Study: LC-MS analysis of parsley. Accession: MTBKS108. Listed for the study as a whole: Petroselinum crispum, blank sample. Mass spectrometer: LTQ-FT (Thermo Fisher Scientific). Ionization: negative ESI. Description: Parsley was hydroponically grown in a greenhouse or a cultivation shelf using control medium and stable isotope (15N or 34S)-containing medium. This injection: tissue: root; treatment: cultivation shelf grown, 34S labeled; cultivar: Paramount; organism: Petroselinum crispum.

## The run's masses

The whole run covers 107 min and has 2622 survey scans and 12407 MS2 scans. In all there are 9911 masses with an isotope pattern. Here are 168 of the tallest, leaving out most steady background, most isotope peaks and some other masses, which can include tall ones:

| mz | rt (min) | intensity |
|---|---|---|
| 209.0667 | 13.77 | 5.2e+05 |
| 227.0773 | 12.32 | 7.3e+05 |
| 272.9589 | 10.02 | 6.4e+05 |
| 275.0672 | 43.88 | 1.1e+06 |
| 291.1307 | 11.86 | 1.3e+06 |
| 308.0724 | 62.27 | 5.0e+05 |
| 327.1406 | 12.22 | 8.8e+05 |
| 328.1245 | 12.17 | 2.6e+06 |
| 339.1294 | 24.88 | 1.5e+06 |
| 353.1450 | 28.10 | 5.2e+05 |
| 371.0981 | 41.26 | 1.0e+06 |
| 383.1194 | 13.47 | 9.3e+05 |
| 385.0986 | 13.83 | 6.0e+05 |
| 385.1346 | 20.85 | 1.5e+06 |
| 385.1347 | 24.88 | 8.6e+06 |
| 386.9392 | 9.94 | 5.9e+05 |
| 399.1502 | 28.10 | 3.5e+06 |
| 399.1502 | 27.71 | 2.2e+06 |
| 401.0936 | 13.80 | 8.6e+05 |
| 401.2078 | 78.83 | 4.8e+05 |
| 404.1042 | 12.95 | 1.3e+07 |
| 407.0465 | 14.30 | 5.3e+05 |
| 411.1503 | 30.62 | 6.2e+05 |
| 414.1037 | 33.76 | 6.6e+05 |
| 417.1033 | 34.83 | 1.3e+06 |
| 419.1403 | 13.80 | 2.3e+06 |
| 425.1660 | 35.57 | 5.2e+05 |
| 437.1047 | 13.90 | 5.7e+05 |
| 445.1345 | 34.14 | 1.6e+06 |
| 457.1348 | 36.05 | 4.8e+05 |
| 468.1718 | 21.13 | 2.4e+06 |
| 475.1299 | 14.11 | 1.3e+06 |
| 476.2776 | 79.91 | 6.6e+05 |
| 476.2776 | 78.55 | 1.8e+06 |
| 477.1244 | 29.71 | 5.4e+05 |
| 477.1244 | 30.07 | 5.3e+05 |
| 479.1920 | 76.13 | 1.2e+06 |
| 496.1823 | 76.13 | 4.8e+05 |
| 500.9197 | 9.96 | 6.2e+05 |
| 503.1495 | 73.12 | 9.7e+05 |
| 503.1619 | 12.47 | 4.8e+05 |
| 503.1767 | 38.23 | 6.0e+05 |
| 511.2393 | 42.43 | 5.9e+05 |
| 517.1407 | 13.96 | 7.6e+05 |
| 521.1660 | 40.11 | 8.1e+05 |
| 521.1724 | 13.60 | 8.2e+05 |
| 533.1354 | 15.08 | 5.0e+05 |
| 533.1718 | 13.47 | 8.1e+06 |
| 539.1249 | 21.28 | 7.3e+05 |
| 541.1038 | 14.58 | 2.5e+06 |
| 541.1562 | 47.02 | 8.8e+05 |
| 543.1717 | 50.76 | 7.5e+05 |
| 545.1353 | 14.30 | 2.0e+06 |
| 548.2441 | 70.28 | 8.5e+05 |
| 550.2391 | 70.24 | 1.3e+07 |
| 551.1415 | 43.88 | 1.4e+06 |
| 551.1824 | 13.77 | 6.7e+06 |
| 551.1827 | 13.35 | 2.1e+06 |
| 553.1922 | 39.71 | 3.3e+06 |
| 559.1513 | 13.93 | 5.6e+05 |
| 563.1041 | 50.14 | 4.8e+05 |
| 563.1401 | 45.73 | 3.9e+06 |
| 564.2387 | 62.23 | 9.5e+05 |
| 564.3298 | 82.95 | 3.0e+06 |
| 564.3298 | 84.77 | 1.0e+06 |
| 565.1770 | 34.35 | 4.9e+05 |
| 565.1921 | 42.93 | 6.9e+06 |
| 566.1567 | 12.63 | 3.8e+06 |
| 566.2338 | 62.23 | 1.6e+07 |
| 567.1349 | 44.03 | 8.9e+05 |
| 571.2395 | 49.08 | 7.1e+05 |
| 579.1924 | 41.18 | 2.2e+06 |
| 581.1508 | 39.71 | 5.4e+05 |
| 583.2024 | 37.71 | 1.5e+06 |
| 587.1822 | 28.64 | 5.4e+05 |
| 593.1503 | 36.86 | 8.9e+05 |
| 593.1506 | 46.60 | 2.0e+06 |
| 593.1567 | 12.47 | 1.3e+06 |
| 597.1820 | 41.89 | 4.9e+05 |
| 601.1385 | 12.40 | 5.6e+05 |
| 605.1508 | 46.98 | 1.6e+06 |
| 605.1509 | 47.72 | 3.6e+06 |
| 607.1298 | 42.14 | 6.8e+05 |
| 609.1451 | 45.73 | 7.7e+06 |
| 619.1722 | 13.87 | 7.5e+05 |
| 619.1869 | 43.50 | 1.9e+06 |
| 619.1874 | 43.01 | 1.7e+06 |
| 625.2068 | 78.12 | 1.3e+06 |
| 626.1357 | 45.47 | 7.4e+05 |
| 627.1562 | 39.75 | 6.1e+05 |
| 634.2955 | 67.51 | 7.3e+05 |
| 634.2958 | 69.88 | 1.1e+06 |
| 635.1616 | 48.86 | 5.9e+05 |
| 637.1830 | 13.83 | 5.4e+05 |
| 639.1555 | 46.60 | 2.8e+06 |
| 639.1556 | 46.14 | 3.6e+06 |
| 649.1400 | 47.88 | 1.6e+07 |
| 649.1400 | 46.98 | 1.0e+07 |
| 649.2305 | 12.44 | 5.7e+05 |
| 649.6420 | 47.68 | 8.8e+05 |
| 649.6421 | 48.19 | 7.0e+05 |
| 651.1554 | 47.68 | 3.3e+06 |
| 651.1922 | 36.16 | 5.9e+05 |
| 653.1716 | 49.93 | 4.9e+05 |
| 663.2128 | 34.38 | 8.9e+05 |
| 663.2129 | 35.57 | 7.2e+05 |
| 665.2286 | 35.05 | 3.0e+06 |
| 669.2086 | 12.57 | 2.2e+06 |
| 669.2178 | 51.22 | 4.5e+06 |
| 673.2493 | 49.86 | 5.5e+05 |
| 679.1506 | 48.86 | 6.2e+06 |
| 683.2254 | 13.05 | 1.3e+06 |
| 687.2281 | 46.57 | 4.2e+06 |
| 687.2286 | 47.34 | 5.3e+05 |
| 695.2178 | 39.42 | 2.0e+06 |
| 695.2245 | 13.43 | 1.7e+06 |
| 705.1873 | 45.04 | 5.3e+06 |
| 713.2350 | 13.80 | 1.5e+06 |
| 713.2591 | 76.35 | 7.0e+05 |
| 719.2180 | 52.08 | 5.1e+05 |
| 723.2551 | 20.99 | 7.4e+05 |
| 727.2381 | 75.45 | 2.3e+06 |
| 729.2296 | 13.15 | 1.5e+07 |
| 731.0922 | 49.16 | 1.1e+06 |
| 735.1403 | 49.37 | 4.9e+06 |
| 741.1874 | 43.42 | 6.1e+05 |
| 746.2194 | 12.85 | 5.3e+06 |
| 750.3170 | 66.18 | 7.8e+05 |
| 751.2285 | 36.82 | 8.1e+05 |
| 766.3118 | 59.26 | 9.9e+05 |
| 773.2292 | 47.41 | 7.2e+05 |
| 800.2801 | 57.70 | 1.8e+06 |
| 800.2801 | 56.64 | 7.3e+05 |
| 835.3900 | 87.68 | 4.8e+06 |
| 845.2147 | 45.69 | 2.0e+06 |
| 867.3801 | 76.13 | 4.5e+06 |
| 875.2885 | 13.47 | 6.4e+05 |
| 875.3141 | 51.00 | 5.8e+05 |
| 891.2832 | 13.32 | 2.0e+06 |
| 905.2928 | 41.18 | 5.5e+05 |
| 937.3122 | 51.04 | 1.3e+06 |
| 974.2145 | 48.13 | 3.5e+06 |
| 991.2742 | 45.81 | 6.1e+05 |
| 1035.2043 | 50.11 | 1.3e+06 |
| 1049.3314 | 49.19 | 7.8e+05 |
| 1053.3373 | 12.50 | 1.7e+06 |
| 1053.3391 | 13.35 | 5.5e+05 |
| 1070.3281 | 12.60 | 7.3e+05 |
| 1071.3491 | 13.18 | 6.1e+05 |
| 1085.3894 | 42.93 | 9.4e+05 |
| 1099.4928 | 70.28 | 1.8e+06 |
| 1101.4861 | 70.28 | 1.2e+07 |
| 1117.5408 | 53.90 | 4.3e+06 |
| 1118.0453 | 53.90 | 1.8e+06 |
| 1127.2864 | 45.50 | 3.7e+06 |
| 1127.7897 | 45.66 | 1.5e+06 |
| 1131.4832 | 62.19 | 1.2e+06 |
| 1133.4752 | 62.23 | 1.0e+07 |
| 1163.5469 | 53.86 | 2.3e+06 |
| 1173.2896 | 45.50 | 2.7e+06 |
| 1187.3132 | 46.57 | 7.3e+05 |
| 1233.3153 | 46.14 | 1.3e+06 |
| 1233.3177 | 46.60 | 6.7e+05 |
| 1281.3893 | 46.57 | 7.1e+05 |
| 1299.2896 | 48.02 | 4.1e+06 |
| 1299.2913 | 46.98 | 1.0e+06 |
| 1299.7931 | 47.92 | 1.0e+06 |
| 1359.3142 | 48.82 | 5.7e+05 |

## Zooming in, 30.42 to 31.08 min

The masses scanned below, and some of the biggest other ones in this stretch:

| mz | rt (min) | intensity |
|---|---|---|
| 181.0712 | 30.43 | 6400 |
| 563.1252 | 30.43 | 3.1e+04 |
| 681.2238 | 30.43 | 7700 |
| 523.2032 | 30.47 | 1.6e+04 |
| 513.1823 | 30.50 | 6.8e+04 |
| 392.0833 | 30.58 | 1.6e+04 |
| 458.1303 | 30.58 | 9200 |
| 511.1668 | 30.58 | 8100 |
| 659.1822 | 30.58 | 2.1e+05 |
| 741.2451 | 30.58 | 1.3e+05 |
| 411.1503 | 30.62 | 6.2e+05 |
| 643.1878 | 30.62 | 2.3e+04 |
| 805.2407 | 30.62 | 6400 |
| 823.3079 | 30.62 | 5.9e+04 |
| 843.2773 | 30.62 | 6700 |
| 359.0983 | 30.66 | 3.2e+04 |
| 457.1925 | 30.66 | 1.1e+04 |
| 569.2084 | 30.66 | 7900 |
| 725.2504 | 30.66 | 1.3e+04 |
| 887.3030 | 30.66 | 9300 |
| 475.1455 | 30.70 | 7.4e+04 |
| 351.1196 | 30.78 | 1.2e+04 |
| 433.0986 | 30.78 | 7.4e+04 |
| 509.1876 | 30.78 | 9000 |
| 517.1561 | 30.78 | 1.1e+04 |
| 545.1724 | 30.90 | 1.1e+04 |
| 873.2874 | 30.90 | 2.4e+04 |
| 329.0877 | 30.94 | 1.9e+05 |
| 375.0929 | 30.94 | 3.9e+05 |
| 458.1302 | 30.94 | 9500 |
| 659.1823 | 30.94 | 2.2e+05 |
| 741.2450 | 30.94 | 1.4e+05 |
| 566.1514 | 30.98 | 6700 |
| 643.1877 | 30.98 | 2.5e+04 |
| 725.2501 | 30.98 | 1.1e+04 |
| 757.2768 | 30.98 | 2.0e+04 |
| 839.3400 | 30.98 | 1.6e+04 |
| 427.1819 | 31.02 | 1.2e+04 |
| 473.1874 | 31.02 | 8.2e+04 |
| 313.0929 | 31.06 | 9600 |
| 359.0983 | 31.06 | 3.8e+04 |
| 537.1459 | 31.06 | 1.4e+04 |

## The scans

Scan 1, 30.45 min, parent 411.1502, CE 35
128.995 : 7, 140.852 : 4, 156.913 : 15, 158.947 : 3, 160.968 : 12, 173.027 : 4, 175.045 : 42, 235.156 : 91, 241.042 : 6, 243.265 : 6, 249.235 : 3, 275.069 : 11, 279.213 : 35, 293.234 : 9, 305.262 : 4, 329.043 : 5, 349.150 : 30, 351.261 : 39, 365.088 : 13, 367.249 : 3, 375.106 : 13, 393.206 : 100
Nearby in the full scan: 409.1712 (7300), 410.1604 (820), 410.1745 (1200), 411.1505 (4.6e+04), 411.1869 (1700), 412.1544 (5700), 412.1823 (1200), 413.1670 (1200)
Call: Composition C16H27O12-; not identified further. This scan alone may not settle the call. Some main peaks are unassigned, so the spectrum may be mixed.

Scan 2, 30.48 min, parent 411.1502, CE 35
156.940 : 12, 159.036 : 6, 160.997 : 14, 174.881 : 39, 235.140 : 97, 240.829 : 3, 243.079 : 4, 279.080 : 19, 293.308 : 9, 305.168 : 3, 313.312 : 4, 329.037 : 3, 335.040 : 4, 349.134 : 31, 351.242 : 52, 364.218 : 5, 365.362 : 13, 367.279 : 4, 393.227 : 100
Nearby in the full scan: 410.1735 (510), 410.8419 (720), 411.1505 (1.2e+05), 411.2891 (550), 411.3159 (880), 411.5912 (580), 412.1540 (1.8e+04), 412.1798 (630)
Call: Composition C16H27O12-; not identified further. This scan alone may not settle the call. Some main peaks are unassigned, so the spectrum may be mixed.

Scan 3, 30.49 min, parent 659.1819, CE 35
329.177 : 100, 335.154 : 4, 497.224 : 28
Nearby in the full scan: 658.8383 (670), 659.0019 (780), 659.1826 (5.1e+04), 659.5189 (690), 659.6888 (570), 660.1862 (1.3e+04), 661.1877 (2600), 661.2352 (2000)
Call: Formula candidates: C22H36N4O17P-, score 0.09. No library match.

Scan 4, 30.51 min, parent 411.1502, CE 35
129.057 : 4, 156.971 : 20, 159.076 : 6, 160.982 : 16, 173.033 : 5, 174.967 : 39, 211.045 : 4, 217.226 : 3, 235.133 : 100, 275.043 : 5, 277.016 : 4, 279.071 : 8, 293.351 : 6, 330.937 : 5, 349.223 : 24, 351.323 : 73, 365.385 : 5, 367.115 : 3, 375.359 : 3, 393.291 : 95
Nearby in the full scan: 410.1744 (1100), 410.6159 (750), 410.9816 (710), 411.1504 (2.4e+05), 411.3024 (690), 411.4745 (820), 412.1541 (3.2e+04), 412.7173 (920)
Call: Tentative composition C16H27O12-. Some main peaks are unassigned, so the spectrum may be mixed.

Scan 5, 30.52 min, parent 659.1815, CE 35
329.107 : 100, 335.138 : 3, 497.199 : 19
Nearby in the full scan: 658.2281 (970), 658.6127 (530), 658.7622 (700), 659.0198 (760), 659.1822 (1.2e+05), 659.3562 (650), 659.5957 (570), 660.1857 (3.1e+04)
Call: Tentative composition C28H35O18-. This scan alone may not settle the call.

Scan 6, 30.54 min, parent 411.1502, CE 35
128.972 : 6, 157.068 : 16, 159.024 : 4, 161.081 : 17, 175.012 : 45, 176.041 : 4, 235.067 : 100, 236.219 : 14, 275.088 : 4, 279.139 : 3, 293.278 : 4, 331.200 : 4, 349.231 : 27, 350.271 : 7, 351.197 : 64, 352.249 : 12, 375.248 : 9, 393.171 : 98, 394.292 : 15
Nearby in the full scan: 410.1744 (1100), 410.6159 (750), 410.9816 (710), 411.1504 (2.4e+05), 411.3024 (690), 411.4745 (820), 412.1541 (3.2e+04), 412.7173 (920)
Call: Composition C16H27O12-; not identified further. This scan alone may not settle the call. Some main peaks are unassigned, so the spectrum may be mixed.

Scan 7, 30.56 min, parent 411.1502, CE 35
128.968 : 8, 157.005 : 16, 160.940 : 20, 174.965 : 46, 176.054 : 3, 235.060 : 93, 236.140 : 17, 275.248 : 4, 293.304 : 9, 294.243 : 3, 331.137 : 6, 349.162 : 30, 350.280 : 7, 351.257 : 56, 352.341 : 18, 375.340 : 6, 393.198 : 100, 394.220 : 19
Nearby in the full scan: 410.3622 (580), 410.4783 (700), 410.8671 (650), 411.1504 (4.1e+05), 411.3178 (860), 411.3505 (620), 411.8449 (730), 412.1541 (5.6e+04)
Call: Composition C16H27O12-; not identified further. This scan alone may not settle the call. Some main peaks are unassigned, so the spectrum may be mixed.

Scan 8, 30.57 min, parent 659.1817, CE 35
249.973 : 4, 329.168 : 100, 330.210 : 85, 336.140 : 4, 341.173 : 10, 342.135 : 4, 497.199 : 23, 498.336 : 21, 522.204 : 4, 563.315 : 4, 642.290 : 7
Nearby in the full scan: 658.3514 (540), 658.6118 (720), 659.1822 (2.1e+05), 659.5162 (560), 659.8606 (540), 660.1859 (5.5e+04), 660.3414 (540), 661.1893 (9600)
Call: Tentative composition C28H35O18-. This scan alone may not settle the call. Some main peaks are unassigned, so the spectrum may be mixed.

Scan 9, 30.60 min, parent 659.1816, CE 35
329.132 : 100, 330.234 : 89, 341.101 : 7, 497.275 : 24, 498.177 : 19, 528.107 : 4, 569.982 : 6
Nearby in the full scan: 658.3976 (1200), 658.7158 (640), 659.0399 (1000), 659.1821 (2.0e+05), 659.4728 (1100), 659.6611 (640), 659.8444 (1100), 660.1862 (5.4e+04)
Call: Tentative composition C28H35O18-. This scan alone may not settle the call.

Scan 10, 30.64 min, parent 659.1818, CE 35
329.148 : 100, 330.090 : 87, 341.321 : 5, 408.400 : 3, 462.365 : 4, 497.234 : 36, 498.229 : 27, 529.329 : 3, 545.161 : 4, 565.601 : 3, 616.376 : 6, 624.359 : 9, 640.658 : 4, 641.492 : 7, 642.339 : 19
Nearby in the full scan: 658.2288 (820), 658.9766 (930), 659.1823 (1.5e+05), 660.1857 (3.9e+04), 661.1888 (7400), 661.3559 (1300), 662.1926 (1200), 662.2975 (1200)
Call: Tentative composition C28H35O18-. This scan alone may not settle the call.

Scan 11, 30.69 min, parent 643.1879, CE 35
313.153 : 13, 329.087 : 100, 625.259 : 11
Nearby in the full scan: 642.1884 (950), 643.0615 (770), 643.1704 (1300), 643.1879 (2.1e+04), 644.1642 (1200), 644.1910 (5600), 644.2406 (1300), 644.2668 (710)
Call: Tentative composition C28H35O17-.
Possible structures for C27H34O15 [M+HCOO]- (probability): COc1c(O)ccc(OC2OC(C)C(O)C(O)C2O)c1C(=O)OCc1ccccc1OC1OC(CO)C(O)C(O)C1O 0.13; COc1ccc(OC2OC(C)C(O)C(O)C2O)c(C(=O)OCc2ccccc2OC2OC(CO)C(O)C(O)C2O)c1O 0.04; something else 0.83
Fragment ions: 329.087 = C14H17O9-

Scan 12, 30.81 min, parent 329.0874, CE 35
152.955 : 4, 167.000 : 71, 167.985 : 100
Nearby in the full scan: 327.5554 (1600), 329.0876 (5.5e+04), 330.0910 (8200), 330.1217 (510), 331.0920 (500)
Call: Tentative composition C14H17O9-. This scan alone may not settle the call. Some main peaks are unassigned, so the spectrum may be mixed.

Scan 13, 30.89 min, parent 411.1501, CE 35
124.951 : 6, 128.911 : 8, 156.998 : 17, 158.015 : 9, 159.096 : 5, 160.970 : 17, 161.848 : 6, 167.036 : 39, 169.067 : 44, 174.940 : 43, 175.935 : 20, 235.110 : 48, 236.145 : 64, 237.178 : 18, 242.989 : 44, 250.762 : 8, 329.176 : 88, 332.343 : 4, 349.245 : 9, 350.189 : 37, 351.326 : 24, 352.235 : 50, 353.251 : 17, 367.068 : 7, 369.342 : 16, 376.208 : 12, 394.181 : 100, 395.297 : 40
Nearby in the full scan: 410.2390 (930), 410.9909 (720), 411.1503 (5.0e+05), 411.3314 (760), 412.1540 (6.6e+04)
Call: Composition C16H27O12-; not identified further. This scan alone may not settle the call. Some main peaks are unassigned, so the spectrum may be mixed.

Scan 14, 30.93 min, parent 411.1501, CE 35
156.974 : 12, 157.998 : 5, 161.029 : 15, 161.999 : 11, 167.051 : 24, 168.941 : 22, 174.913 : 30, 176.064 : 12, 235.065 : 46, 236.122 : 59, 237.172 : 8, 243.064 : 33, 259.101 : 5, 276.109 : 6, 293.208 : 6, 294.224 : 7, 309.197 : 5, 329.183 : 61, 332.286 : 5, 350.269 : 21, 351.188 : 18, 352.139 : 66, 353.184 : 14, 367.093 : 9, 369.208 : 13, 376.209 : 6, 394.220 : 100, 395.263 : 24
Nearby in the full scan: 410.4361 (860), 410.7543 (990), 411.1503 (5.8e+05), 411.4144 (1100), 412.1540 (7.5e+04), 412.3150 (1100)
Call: Composition C16H27O12-; not identified further. This scan alone may not settle the call. Some main peaks are unassigned, so the spectrum may be mixed.

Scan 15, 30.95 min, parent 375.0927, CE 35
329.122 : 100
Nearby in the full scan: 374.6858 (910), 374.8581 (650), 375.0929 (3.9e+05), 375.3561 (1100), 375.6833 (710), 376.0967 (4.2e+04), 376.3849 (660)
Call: Tentative composition C15H19O11-. This ion alone may not settle the call. Some main peaks are unassigned, so the spectrum may be mixed.

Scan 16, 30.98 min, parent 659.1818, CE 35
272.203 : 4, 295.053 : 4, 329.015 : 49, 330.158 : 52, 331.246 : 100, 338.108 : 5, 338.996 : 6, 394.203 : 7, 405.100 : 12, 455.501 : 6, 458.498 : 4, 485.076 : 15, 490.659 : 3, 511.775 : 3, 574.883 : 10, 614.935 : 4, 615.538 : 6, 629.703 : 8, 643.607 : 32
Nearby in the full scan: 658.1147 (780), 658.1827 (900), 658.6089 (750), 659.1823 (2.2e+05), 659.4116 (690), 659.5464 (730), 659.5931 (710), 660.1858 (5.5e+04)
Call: Tentative composition C28H35O18-. This scan alone may not settle the call.

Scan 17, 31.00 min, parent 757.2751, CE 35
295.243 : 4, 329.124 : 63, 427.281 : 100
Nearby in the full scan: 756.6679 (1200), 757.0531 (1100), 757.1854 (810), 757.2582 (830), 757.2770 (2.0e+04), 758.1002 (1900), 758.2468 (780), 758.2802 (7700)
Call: Formula candidates: C36H45N4O12S-, score 0.19. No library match.

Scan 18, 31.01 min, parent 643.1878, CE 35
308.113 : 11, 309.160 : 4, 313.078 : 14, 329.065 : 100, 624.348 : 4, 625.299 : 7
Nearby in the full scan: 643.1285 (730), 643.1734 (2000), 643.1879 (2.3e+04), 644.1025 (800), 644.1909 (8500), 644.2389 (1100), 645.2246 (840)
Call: Tentative composition C28H35O17-.
Fragment ions: 313.078 = C10H17O11-; 329.065 = C17H13O7-

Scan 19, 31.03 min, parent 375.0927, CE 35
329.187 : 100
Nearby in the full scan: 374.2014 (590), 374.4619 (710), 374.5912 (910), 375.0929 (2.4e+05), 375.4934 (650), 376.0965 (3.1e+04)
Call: Tentative composition C15H19O11-. This ion alone may not settle the call. Some main peaks are unassigned, so the spectrum may be mixed.

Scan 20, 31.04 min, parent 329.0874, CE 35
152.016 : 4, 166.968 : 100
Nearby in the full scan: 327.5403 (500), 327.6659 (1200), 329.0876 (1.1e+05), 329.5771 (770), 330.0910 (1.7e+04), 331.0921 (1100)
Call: Tentative composition C14H17O9-. This scan alone may not settle the call. Some main peaks are unassigned, so the spectrum may be mixed.

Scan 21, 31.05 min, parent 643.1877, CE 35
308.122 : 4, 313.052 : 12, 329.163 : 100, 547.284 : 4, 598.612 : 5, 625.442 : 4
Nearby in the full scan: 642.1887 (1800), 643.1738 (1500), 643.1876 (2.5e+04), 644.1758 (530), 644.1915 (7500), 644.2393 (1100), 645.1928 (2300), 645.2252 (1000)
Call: Tentative composition C28H35O17-. This scan alone may not settle the call.

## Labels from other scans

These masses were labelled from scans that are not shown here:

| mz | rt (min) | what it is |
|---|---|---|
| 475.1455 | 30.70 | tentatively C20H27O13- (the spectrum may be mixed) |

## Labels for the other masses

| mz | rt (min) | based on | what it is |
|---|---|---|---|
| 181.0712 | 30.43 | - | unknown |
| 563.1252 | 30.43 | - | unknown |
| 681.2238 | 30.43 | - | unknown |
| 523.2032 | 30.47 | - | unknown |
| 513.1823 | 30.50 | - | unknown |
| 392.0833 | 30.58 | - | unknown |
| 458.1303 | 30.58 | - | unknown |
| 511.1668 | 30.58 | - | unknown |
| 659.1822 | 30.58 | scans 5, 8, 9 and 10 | tentatively C28H35O18- |
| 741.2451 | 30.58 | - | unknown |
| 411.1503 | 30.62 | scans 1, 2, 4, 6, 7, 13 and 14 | probably C16H27O12- (the spectrum may be mixed) |
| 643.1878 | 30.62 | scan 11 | tentatively C28H35O17- |
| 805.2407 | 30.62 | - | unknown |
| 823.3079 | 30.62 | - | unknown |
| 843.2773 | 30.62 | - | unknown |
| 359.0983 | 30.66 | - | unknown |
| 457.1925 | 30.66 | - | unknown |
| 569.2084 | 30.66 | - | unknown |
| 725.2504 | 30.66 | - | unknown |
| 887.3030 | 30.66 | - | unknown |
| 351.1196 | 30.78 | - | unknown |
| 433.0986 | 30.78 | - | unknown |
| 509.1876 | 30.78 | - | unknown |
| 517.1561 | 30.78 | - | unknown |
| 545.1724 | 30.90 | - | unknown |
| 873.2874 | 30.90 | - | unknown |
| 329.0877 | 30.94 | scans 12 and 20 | tentatively C14H17O9- (the spectrum may be mixed) |
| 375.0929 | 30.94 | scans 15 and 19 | tentatively C15H19O11- (the spectrum may be mixed) |
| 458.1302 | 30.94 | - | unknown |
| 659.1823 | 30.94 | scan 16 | tentatively C28H35O18- |
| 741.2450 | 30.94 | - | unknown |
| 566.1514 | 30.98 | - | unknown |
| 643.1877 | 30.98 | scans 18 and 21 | tentatively C28H35O17- |
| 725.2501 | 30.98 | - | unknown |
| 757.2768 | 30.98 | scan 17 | unknown |
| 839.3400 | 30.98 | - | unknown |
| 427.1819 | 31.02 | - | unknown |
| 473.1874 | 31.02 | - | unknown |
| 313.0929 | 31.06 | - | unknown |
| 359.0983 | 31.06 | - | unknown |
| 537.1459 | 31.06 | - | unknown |